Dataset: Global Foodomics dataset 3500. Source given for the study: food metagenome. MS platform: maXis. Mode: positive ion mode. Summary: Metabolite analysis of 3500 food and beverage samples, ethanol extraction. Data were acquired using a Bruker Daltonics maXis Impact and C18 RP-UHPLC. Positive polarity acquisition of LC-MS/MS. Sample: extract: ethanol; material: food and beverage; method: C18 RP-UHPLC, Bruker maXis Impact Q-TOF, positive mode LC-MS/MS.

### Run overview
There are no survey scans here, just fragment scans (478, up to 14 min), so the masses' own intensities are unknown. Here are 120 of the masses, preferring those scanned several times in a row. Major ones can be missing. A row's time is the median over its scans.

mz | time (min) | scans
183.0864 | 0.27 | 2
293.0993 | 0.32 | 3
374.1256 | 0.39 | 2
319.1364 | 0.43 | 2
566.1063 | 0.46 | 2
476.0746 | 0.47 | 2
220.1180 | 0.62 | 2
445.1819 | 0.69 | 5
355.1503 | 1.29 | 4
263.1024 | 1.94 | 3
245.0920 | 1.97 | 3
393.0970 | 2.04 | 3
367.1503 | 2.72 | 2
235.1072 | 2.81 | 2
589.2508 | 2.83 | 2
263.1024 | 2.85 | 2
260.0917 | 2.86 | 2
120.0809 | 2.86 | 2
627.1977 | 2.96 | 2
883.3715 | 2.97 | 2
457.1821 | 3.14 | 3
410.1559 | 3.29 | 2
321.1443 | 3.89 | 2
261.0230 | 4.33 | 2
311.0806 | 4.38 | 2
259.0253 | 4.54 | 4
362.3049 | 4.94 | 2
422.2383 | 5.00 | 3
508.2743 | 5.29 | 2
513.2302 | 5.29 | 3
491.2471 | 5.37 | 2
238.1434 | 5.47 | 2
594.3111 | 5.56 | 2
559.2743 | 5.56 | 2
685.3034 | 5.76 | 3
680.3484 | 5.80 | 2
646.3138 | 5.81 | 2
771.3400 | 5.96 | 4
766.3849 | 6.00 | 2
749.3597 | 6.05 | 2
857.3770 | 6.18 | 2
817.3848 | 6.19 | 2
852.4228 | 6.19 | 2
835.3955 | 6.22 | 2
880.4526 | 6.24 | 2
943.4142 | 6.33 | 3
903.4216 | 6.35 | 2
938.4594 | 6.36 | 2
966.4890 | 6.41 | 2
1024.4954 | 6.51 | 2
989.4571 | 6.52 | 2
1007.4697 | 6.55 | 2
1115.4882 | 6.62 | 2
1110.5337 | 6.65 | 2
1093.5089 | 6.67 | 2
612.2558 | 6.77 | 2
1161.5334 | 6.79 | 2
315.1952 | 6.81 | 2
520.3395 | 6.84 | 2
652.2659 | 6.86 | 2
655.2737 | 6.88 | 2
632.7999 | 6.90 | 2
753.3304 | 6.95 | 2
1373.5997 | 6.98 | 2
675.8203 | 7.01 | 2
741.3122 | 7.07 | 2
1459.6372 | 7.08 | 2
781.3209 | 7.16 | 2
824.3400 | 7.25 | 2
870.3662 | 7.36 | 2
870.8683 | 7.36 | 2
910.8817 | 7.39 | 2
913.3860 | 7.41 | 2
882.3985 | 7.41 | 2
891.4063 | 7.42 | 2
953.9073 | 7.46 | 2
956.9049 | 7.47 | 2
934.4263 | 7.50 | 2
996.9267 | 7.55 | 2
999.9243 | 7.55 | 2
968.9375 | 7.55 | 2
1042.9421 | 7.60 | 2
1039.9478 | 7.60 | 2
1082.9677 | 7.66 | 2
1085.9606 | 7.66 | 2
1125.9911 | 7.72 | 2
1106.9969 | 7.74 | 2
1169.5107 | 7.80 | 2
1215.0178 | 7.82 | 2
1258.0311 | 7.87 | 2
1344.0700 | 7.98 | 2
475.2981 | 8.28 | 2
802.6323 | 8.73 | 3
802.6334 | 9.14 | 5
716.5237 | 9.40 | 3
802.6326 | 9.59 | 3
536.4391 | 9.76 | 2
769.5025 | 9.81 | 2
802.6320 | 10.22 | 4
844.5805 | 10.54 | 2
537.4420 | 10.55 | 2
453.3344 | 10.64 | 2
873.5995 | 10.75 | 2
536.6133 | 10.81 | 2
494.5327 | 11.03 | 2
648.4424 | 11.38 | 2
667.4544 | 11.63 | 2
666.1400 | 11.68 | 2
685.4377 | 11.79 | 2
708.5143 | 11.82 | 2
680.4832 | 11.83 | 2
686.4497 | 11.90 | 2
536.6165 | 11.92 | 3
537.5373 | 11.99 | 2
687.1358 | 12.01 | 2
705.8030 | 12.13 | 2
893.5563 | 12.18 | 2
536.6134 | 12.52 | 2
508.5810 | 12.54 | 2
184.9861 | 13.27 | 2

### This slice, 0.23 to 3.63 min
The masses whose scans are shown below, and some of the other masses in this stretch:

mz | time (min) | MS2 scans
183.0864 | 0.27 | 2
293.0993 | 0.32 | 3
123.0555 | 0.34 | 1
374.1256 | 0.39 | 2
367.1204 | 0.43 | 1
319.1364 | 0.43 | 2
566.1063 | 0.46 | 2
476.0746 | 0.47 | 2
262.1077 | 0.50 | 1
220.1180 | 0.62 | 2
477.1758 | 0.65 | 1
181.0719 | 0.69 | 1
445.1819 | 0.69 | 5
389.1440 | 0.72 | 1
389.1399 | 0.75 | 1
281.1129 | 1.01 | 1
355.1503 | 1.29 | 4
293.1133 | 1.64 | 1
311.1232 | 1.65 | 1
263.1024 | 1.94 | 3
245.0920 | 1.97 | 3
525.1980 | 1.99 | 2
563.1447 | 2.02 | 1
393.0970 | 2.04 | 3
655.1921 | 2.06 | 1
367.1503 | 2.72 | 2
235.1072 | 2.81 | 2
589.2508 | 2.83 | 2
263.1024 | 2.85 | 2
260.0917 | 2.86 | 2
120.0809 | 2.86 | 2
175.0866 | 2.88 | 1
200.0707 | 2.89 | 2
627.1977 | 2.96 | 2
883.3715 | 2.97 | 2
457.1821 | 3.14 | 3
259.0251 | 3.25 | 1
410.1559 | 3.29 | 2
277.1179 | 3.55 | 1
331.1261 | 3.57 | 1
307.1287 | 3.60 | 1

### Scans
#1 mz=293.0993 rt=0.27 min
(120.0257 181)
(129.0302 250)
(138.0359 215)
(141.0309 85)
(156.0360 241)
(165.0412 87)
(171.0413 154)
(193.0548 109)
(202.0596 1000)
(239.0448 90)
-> Unassigned.

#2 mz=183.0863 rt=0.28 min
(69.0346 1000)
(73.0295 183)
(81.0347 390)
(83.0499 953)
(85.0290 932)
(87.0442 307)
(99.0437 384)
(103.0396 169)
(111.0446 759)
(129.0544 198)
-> The ion is C6H15O6+. Confidence 1.00.
Fragment ions:
  83.0499 C5H7O+
  85.0290 C4H5O2+
  87.0442 C4H7O2+
  99.0437 C5H7O2+
  103.0396 C4H7O3+
  111.0446 C6H7O2+
  129.0544 C6H9O3+ (loss of 3 H2O)

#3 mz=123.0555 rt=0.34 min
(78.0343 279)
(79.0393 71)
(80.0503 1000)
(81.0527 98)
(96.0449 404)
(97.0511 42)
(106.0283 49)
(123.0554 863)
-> Nicotinamide, NC(=O)c1cccnc1; C6H6N2O, [M+H]+. No standard was run. Confidence 0.91. Likely class: Pyridines and derivatives.
Candidates for C6H6N2O [M+H]+, with the chance of each:
  Nicotinamide, NC(=O)c1cccnc1: 0.91
  something else: 0.09
Fragment ions:
  78.0343 C5H4N+ (loss of CH3NO)
  80.0503 C5H6N+ (loss of HNCO)
  96.0449 C5H6NO+ (loss of HCN)
  106.0283 C6H4NO+ (loss of NH3)
  123.0554 C6H7N2O+ (precursor)

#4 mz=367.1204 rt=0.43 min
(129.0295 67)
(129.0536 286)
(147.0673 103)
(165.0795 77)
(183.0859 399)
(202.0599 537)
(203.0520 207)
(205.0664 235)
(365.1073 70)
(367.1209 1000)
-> [M+Na]+ of C12H24O11; a weak lead is maltitol, OCC(O)C(O)C(OC1OC(CO)C(O)C(O)C1O)C(O)CO or something close to it. Confidence 0.62.
Fragment ions:
  183.0859 C6H15O6+
  203.0520 C6H12NaO6+
  367.1209 C12H24NaO11+ (precursor)

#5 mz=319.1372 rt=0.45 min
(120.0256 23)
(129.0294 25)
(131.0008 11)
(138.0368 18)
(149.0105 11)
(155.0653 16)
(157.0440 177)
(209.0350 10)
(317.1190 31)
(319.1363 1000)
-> The ion is C13H20N4NaO4+. Another ion of the same compound would help confirm this.

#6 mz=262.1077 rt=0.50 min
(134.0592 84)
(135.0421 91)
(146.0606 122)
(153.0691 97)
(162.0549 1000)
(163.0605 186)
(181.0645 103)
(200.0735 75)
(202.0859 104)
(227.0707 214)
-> Mass differences fit H2O + NH3 to 227.0707, C2H4O2 to 202.0859. Ranked ion formulas (unconfirmed): C14H16NO4+, score 0.94. The first would be C14H15NO4 as [M+H]+. Under C14H16NO4+: fragments: 227.0707 C14H11O3+, 202.0859 C12H12NO2+, 181.0645 C13H9O+, 162.0549 C9H8NO2+, 153.0691 C12H9+, 146.0606 C9H8NO+, 134.0592 C8H8NO+.

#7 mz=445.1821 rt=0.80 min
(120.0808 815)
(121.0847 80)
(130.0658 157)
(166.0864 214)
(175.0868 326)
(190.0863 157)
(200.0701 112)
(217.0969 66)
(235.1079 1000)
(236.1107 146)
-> C19H29N2O10+; most likely C19H28N2O10 as [M+H]+. No structure assigned. Confidence 0.97. Likely class: Carboxylic acids and derivatives.
Candidates for C19H28N2O10 [M+H]+, with the chance of each:
  NC(CC(=O)O)C(=O)NC(Cc1ccccc1)C(=O)OCC(O)C(O)C(O)C(O)CO (in silico): 0.20
  something else: 0.80
Fragment ions:
  120.0808 C8H10N+
  130.0658 C9H8N+
  166.0864 C9H12NO2+
  175.0868 C10H11N2O+
  190.0863 C11H12NO2+
  200.0701 C12H10NO2+
  217.0969 C12H13N2O2+
  235.1079 C12H15N2O3+

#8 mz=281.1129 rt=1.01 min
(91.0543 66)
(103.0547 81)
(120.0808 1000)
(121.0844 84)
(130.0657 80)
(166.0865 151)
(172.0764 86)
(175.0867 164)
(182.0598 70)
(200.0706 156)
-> Neutral formula C13H16N2O5 ([M+H]+); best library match Asp-Phe, SMILES NC(CC(=O)O)C(=O)NC(Cc1ccccc1)C(=O)O. Stereochemistry is not determined.
Fragment ions:
  91.0543 C7H7+ benzyl/tropylium
  103.0547 C8H7+
  120.0808 C8H10N+ phenylalanine immonium
  130.0657 C9H8N+
  166.0865 C9H12NO2+ (*NC(Cc1ccccc1)C(=O)O)
  172.0764 C11H10NO+
  175.0867 C10H11N2O+
  182.0598 C12H8NO+
  200.0706 C12H10NO2+

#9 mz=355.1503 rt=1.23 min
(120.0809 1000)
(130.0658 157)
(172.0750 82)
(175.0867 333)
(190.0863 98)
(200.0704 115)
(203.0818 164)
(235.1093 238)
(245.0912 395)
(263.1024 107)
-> Likely NC(CC(=O)O)C(=O)NC(Cc1ccccc1)C(=O)OCC(O)CO or a close isomer (C16H22N2O7, [M+H]+). Confidence 0.77.
Fragment ions:
  120.0809 C8H10N+
  130.0658 C9H8N+
  172.0750 C11H10NO+
  175.0867 C10H11N2O+
  190.0863 C11H12NO2+
  203.0818 C11H11N2O2+
  263.1024 C13H15N2O4+ (loss of C3H8O3)

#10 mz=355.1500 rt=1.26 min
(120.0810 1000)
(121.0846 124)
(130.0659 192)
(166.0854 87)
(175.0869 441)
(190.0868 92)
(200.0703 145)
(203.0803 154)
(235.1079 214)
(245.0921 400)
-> Likely NC(CC(=O)O)C(=O)NC(Cc1ccccc1)C(=O)OCC(O)CO or a close isomer (C16H22N2O7, [M+H]+). Confidence 0.78. Likely class: Carboxylic acids and derivatives.
Fragment ions:
  120.0810 C8H10N+
  130.0659 C9H8N+
  166.0854 C9H12NO2+
  175.0869 C10H11N2O+
  190.0868 C11H12NO2+
  235.1079 C12H15N2O3+
  245.0921 C13H13N2O3+

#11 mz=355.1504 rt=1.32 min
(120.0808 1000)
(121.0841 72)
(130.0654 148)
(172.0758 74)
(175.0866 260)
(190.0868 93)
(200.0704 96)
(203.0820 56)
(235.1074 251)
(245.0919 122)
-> Likely NC(CC(=O)O)C(=O)NC(Cc1ccccc1)C(=O)OCC(O)CO or a close isomer (C16H22N2O7, [M+H]+). Confidence 0.78.
Fragment ions:
  120.0808 C8H10N+
  130.0654 C9H8N+
  172.0758 C11H10NO+
  175.0866 C10H11N2O+
  190.0868 C11H12NO2+
  203.0820 C11H11N2O2+
  235.1074 C12H15N2O3+
  245.0919 C13H13N2O3+

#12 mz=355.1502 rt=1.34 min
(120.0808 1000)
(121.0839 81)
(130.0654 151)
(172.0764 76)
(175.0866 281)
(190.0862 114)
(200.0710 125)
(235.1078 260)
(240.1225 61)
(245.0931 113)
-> Likely NC(CC(=O)O)C(=O)NC(Cc1ccccc1)C(=O)OCC(O)CO or a close isomer (C16H22N2O7, [M+H]+). Confidence 0.78.
Fragment ions:
  120.0808 C8H10N+
  130.0654 C9H8N+
  172.0764 C11H10NO+
  175.0866 C10H11N2O+
  190.0862 C11H12NO2+
  235.1078 C12H15N2O3+
  240.1225 C12H18NO4+
  245.0931 C13H13N2O3+

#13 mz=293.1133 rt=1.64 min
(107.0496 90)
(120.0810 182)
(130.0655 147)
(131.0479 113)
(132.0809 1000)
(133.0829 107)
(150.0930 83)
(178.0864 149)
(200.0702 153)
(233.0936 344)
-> C14H17N2O5+; most likely C14H16N2O5 as [M+H]+. No structure assigned. Confidence 0.93. Likely class: Carboxylic acids and derivatives.
Fragment ions:
  107.0496 C7H7O+
  120.0810 C8H10N+
  130.0655 C9H8N+
  132.0809 C9H10N+
  178.0864 C10H12NO2+
  200.0702 C12H10NO2+ (loss of C2H7NO3)

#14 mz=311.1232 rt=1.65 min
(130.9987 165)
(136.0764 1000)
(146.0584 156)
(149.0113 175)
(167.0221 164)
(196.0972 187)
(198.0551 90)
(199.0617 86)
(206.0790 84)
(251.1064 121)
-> C14H19N2O6+; most likely C14H18N2O6 as [M+H]+. No structure assigned. Confidence 0.98. Likely class: Carboxylic acids and derivatives.
Candidates for C14H18N2O6 [M+H]+, with the chance of each:
  tyrosylglutamic acid, NC(Cc1ccc(O)cc1)C(=O)NC(CCC(=O)O)C(=O)O: 0.29
  COC(=O)C(Cc1ccc(O)cc1)NC(=O)C(N)CC(=O)O: 0.17
  COC(=O)C(Cc1cccc(O)c1)NC(=O)C(N)CC(=O)O: 0.12
  COC(=O)C(Cc1ccccc1O)NC(=O)C(N)CC(=O)O: 0.06
  something else: 0.36
Fragment ions:
  136.0764 C8H10NO+
  167.0221 C7H5NO4+•
  196.0972 C10H14NO3+
  198.0551 C12H8NO2+

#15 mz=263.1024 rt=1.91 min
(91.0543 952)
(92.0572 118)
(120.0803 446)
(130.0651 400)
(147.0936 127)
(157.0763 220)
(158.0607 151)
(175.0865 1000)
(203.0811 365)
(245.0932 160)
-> Likely O=C(O)CC1NC(=O)C(Cc2ccccc2)NC1=O or a close isomer (C13H14N2O4, [M+H]+). Confidence 0.71.
Fragment ions:
  91.0543 C7H7+
  120.0803 C8H10N+
  130.0651 C9H8N+
  157.0763 C10H9N2+
  158.0607 C10H8NO+
  175.0865 C10H11N2O+ (loss of C3H4O3)
  203.0811 C11H11N2O2+ (loss of C2H4O2)
  245.0932 C13H13N2O3+ (loss of H2O)

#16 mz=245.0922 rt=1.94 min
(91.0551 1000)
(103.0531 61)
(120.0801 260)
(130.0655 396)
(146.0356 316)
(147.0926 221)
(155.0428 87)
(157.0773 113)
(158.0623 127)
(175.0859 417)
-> Comes out with scan 15, and the two masses fit one molecule, C13H14N2O4, as [M+H]+ there and [M+H-H2O]+ here. So this ion is probably C13H13N2O3+.
Candidates for C13H12N2O3 [M+H]+, with the chance of each:
  1-acetyl-3-benzylidenepiperazine-2,5-dione, CC(=O)N1CC(=O)NC(=Cc2ccccc2)C1=O: 0.48
  something else: 0.52
Fragment ions:
  91.0551 C7H7+
  120.0801 C8H10N+
  130.0655 C9H8N+
  146.0356 C9H6O2+•
  147.0926 C9H11N2+ (loss of C4H2O3)
  175.0859 C10H11N2O+ (loss of C3H2O2)

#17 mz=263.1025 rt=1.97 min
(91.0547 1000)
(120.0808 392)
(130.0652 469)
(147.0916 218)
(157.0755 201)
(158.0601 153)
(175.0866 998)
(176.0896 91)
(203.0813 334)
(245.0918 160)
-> The ion is C13H15N2O4+. Confidence 1.00.
Fragment ions:
  91.0547 C7H7+
  120.0808 C8H10N+
  130.0652 C9H8N+
  147.0916 C9H11N2+
  157.0755 C10H9N2+
  158.0601 C10H8NO+
  175.0866 C10H11N2O+ (loss of C3H4O3)
  203.0813 C11H11N2O2+ (loss of C2H4O2)
  245.0918 C13H13N2O3+ (loss of H2O)

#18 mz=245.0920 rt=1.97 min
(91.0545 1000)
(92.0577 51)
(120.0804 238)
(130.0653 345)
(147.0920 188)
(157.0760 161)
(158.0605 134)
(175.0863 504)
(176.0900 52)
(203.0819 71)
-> Comes out with scan 15, and the two masses fit one molecule, C13H14N2O4, as [M+H]+ there and [M+H-H2O]+ here. The ion is then C13H13N2O3+.
Candidates for C13H12N2O3 [M+H]+, with the chance of each:
  1-acetyl-3-benzylidenepiperazine-2,5-dione, CC(=O)N1CC(=O)NC(=Cc2ccccc2)C1=O: 0.48
  something else: 0.52
Fragment ions:
  91.0545 C7H7+
  120.0804 C8H10N+
  130.0653 C9H8N+
  147.0920 C9H11N2+ (loss of C4H2O3)
  157.0760 C10H9N2+ (loss of C3H4O3)
  158.0605 C10H8NO+ (loss of C3H5NO2)
  175.0863 C10H11N2O+ (loss of C3H2O2)
  203.0819 C11H11N2O2+ (loss of C2H2O)

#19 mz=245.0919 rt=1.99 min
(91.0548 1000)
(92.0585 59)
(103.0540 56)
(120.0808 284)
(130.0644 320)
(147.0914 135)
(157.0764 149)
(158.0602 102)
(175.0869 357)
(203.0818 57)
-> Appears at about the same time as scan 15, and the two masses fit one molecule, C13H14N2O4, as [M+H]+ there and [M+H-H2O]+ here. That would make the ion C13H13N2O3+.
Fragment ions:
  91.0548 C7H7+
  103.0540 C8H7+
  120.0808 C8H10N+
  130.0644 C9H8N+
  147.0914 C9H11N2+ (loss of C4H2O3)
  157.0764 C10H9N2+ (loss of C3H4O3)
  158.0602 C10H8NO+ (loss of C3H5NO2)
  175.0869 C10H11N2O+ (loss of C3H2O2)
  203.0818 C11H11N2O2+ (loss of C2H2O)

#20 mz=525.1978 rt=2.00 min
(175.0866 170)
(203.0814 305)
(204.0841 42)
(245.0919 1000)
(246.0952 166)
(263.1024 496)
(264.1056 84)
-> Elutes with scan 15, and together they fit one molecule, C13H14N2O4, as [M+H]+ there and [2M+H]+ here. The ion is then C26H29N4O8+.
Fragment ions:
  175.0866 C10H11N2O+
  203.0814 C11H11N2O2+
  245.0919 C13H13N2O3+
  263.1024 C13H15N2O4+

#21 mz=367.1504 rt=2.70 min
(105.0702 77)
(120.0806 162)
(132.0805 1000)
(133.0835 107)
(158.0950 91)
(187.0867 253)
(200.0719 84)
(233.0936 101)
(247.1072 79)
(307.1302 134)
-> Mass differences fit C2H4O2 to 307.1302, C6H12O6 to 187.0867. Fragments with one fitting formula: 132.0805 C9H10N+, 120.0806 C8H10N+, 105.0702 C8H9+. Possible markers: 120.0806 (phenylalanine immonium).

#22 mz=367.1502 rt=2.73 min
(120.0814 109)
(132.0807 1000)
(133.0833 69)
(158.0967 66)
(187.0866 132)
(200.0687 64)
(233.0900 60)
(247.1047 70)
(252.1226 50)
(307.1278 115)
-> Mass differences fit C6H12O6 to 187.0866. Ranked ion formulas (unconfirmed): C17H23N2O7+, score 0.81. The first would be C17H22N2O7 as [M+H]+. Under C17H23N2O7+: assigned product ions: 307.1278 C15H19N2O5+, 252.1226 C13H18NO4+, 187.0866 C11H11N2O+, 158.0967 C11H12N+, 132.0807 C9H10N+, 120.0814 C8H10N+.

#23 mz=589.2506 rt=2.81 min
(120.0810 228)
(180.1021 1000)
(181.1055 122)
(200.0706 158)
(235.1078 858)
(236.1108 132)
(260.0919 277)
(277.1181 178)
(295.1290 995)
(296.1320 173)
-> The ion is C28H37N4O10+. Confidence 1.00. Likely class: Carboxylic acids and derivatives.
Fragment ions:
  120.0810 C8H10N+
  180.1021 C10H14NO2+
  200.0706 C12H10NO2+
  235.1078 C12H15N2O3+
  260.0919 C14H14NO4+
  277.1181 C14H17N2O4+
  295.1290 C14H19N2O5+

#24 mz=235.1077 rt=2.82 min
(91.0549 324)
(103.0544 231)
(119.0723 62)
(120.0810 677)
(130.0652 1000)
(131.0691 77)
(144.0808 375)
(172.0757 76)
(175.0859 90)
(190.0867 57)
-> The ion is C12H15N2O3+. Confidence 0.99.
Fragment ions:
  91.0549 C7H7+
  103.0544 C8H7+
  120.0810 C8H10N+
  130.0652 C9H8N+
  144.0808 C10H10N+ (loss of C2H5NO3)
  172.0757 C11H10NO+ (loss of CH5NO2)
  175.0859 C10H11N2O+ (loss of C2H4O2)
  190.0867 C11H12NO2+ (loss of CH3NO)

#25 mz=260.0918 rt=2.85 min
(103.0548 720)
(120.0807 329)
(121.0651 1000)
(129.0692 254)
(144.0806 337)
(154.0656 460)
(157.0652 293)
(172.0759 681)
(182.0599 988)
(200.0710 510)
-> The ion is C14H14NO4+. Confidence 1.00.
Fragment ions:
  103.0548 C8H7+
  120.0807 C8H10N+
  121.0651 C8H9O+
  129.0692 C10H9+
  144.0806 C10H10N+
  154.0656 C11H8N+
  157.0652 C11H9O+
  172.0759 C11H10NO+ (loss of C3H4O3)
  182.0599 C12H8NO+ (loss of C2H6O3)
  200.0710 C12H10NO2+ (loss of C2H4O2)

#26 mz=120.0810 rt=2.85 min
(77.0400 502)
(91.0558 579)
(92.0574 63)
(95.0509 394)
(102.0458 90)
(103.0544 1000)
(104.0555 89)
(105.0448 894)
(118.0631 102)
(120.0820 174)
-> The ion is C8H10N+. Possibly formed in the source. Some main peaks are unassigned, so the spectrum may be mixed.

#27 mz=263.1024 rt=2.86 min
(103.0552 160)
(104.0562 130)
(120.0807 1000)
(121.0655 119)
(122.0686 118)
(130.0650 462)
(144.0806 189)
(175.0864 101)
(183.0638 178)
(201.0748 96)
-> Ion formula probably C13H15N2O4+. Confidence 0.69.
Candidates, with the chance of each:
  O=C(O)CC1NC(=O)C(Cc2ccccc2)NC1=O as [M+H]+: 0.26
  Asp-Phe, NC(CC(=O)O)C(=O)NC(Cc1ccccc1)C(=O)O as [M+H-H2O]+: 0.07
  something else: 0.67
Fragment ions:
  103.0552 C8H7+
  120.0807 C8H10N+
  121.0655 C8H9O+
  130.0650 C9H8N+
  144.0806 C10H10N+
  175.0864 C10H11N2O+ (loss of C3H4O3)

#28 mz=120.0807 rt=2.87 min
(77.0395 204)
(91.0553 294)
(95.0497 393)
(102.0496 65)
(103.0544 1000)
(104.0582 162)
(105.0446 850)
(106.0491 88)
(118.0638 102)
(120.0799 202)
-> The ion is C8H10N+. Possibly formed in the source.

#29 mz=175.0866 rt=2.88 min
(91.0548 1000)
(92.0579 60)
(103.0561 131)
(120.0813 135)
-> C10H11N2O+; most likely C10H10N2O as [M+H]+. No structure assigned. Confidence 0.82.
Candidates for C10H10N2O [M+H]+, with the chance of each:
  N-(cyanomethyl)-2-phenylacetamide, N#CCNC(=O)Cc1ccccc1: 0.26
  something else: 0.74
Fragment ions:
  91.0548 C7H7+ (loss of C3H4N2O)
  120.0813 C8H10N+ (loss of C2HNO)

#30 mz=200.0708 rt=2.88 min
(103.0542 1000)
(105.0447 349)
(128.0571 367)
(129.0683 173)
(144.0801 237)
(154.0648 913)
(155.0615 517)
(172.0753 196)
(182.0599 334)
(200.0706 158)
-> [M+H]+ of C12H9NO2; best candidate, uncertain: 1-(2-phenylethenyl)pyrrole-2,5-dione, O=C1C=CC(=O)N1C=Cc1ccccc1. Confidence 0.56.
Candidates for C12H9NO2 [M+H]+, with the chance of each:
  1-(2-phenylethenyl)pyrrole-2,5-dione, O=C1C=CC(=O)N1C=Cc1ccccc1: 0.56
  1-(7-bicyclo[4.2.0]octa-1,3,5-trienyl)pyrrole-2,5-dione, O=C1C=CC(=O)N1C1Cc2ccccc21: 0.10
  something else: 0.34
Fragment ions:
  103.0542 C8H7+ (loss of C4H3NO2)
  144.0801 C10H10N+ (loss of C2O2)
  154.0648 C11H8N+ (loss of CH2O2)
  172.0753 C11H10NO+ (loss of CO)
  182.0599 C12H8NO+ (loss of H2O)
  200.0706 C12H10NO2+ (precursor)

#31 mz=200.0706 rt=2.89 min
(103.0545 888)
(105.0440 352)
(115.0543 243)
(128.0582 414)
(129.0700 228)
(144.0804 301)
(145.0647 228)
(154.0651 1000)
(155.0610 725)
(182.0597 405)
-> [M+H]+ of C12H9NO2; best candidate, uncertain: 1-(2-phenylethenyl)pyrrole-2,5-dione, O=C1C=CC(=O)N1C=Cc1ccccc1. Confidence 0.56.
Candidates for C12H9NO2 [M+H]+, with the chance of each:
  1-(2-phenylethenyl)pyrrole-2,5-dione, O=C1C=CC(=O)N1C=Cc1ccccc1: 0.56
  1-(7-bicyclo[4.2.0]octa-1,3,5-trienyl)pyrrole-2,5-dione, O=C1C=CC(=O)N1C1Cc2ccccc21: 0.10
  something else: 0.34
Fragment ions:
  103.0545 C8H7+ (loss of C4H3NO2)
  115.0543 C9H7+ (loss of C3H3NO2)
  129.0700 C10H9+ (loss of C2HNO2)
  144.0804 C10H10N+ (loss of C2O2)
  145.0647 C10H9O+ (loss of C2HNO)
  154.0651 C11H8N+ (loss of CH2O2)
  182.0597 C12H8NO+ (loss of H2O)

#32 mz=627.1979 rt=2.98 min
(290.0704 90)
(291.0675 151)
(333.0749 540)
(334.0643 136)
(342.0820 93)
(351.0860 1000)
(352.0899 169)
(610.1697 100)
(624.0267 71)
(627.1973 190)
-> No confident match or formula.

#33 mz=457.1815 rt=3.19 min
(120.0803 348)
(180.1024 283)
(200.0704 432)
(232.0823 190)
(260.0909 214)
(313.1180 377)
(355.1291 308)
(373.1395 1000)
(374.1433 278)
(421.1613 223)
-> C20H29N2O10+; most likely C20H28N2O10 as [M+H]+. No structure assigned. Confidence 0.96. Likely class: Carboxylic acids and derivatives.
Candidates for C20H28N2O10 [M+H]+, with the chance of each:
  COC(=O)C(Cc1ccccc1)NC(=O)C(CC(=O)O)NCC(=O)C(O)C(O)C(O)CO (in silico): 0.17
  COC(=O)C(Cc1ccccc1)NC(=O)C(N)CC(=O)OC(C=O)C(O)C(O)C(O)CO: 0.05
  COC(=O)C(Cc1ccccc1)NC(=O)C(N)CC(=O)OCC(=O)C(O)C(O)C(O)CO: 0.03
  something else: 0.75
Fragment ions:
  120.0803 C8H10N+
  180.1024 C10H14NO2+
  200.0704 C12H10NO2+
  232.0823 C9H14NO6+
  260.0909 C14H14NO4+
  313.1180 C17H17N2O4+
  355.1291 C19H19N2O5+
  373.1395 C19H21N2O6+
  421.1613 C20H25N2O8+ (loss of 2 H2O)

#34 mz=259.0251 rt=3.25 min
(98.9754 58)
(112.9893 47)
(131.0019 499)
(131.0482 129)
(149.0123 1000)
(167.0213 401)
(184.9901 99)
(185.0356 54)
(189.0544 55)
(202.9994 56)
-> Likely metal adduct ion. Confidence 0.82.

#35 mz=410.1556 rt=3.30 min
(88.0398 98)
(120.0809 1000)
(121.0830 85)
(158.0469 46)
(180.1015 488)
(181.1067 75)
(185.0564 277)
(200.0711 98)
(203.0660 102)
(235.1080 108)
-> C18H24N3O8+; most likely C18H23N3O8 as [M+H]+. No structure assigned. Confidence 0.99.
Candidates for C18H23N3O8 [M+H]+, with the chance of each:
  COC(=O)C(Cc1ccccc1)NC(=O)C(CC(=O)O)NC(=O)C(N)CC(=O)O (in silico): 0.23
  something else: 0.77
Fragment ions:
  88.0398 C3H6NO2+
  120.0809 C8H10N+
  180.1015 C10H14NO2+
  185.0564 C7H9N2O4+
  200.0711 C12H10NO2+
  203.0660 C7H11N2O5+
  235.1080 C12H15N2O3+

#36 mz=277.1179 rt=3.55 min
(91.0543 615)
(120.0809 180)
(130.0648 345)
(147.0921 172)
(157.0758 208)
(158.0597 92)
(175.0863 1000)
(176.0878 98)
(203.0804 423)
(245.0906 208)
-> [M+H]+ of C14H16N2O4; a weak lead is methyl 2-[(2S,5S)-5-benzyl-3,6-dioxopiperazin-2-yl]acetate, COC(=O)CC1NC(=O)C(Cc2ccccc2)NC1=O or something close to it. Confidence 0.57.
Fragment ions:
  91.0543 C7H7+
  120.0809 C8H10N+
  130.0648 C9H8N+
  147.0921 C9H11N2+
  157.0758 C10H9N2+
  158.0597 C10H8NO+
  175.0863 C10H11N2O+

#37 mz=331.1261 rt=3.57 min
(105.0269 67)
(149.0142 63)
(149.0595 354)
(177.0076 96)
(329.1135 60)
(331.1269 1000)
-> Ion formula probably C15H20N2NaO5+. Confidence 0.64.
Fragment ions:
  149.0595 C9H9O2+
  331.1269 C15H20N2NaO5+ (precursor)

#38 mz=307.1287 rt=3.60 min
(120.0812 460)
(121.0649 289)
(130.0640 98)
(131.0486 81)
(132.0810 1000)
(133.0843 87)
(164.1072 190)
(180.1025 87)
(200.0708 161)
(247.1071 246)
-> C15H19N2O5+; most likely C15H18N2O5 as [M+H]+. No structure assigned. Confidence 0.98.
Fragment ions:
  120.0812 C8H10N+
  121.0649 C8H9O+
  131.0486 C9H7O+
  132.0810 C9H10N+
  164.1072 C10H14NO+
  180.1025 C10H14NO2+
  200.0708 C12H10NO2+
  247.1071 C13H15N2O3+ (loss of C2H4O2)

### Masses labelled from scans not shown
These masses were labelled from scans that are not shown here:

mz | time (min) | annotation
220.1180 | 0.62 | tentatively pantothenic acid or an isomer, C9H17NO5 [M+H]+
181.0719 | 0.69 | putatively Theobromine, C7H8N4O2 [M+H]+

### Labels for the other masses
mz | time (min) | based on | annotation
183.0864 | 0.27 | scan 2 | C6H15O6+
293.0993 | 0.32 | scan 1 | no label
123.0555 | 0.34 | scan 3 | Nicotinamide, C6H6N2O [M+H]+
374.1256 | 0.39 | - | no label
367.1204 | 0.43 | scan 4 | tentatively maltitol or an isomer, C12H24O11 [M+Na]+
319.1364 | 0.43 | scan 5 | probably C13H20N4NaO4+
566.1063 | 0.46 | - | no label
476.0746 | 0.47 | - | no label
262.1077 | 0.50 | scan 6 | no label
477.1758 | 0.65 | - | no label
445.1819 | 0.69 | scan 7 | probably C19H28N2O10 [M+H]+
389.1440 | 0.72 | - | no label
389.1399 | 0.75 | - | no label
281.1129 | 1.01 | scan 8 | putatively Asp-Phe, C13H16N2O5 [M+H]+
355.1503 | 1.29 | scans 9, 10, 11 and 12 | likely NC(CC(=O)O)C(=O)NC(Cc1ccccc1)C(=O)OCC(O)CO or an isomer, C16H22N2O7 [M+H]+
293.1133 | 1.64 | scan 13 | probably C14H16N2O5 [M+H]+
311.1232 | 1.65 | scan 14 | probably C14H18N2O6 [M+H]+
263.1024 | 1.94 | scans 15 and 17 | likely O=C(O)CC1NC(=O)C(Cc2ccccc2)NC1=O or an isomer, C13H14N2O4 [M+H]+
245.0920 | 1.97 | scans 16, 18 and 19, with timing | probably [M+H-H2O]+ of the molecule that gives 263.1024 (likely O=C(O)CC1NC(=O)C(Cc2ccccc2)NC1=O or an isomer)
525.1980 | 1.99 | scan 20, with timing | probably [2M+H]+ of the molecule that gives 263.1024 (likely O=C(O)CC1NC(=O)C(Cc2ccccc2)NC1=O or an isomer)
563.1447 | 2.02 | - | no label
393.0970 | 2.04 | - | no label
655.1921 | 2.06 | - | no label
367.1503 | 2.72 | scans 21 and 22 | no label
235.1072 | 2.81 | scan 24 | C12H15N2O3+
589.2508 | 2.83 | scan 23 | C28H37N4O10+
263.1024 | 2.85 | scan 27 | tentatively C13H15N2O4+
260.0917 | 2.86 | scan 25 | C14H14NO4+
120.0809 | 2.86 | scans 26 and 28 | probably C8H10N+ (the spectrum may be mixed)
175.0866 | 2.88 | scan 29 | probably C10H10N2O [M+H]+
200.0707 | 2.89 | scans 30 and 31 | tentatively 1-(2-phenylethenyl)pyrrole-2,5-dione, C12H9NO2 [M+H]+
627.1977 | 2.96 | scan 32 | no label
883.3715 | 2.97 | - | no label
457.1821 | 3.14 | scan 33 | probably C20H28N2O10 [M+H]+
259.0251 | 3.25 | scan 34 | probably a metal adduct ion
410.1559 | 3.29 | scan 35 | probably C18H23N3O8 [M+H]+
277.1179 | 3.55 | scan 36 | tentatively methyl 2-[(2S,5S)-5-benzyl-3,6-dioxopiperazin-2-yl]acetate or an isomer, C14H16N2O4 [M+H]+
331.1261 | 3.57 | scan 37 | tentatively C15H20N2NaO5+
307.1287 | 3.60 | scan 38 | probably C15H18N2O5 [M+H]+

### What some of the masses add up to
- At 1.94 min, 3 masses probably come from one molecule, likely O=C(O)CC1NC(=O)C(Cc2ccccc2)NC1=O or an isomer (C13H14N2O4): 263.1024 [M+H]+, 245.0920 [M+H-H2O]+ and 525.1980 [2M+H]+.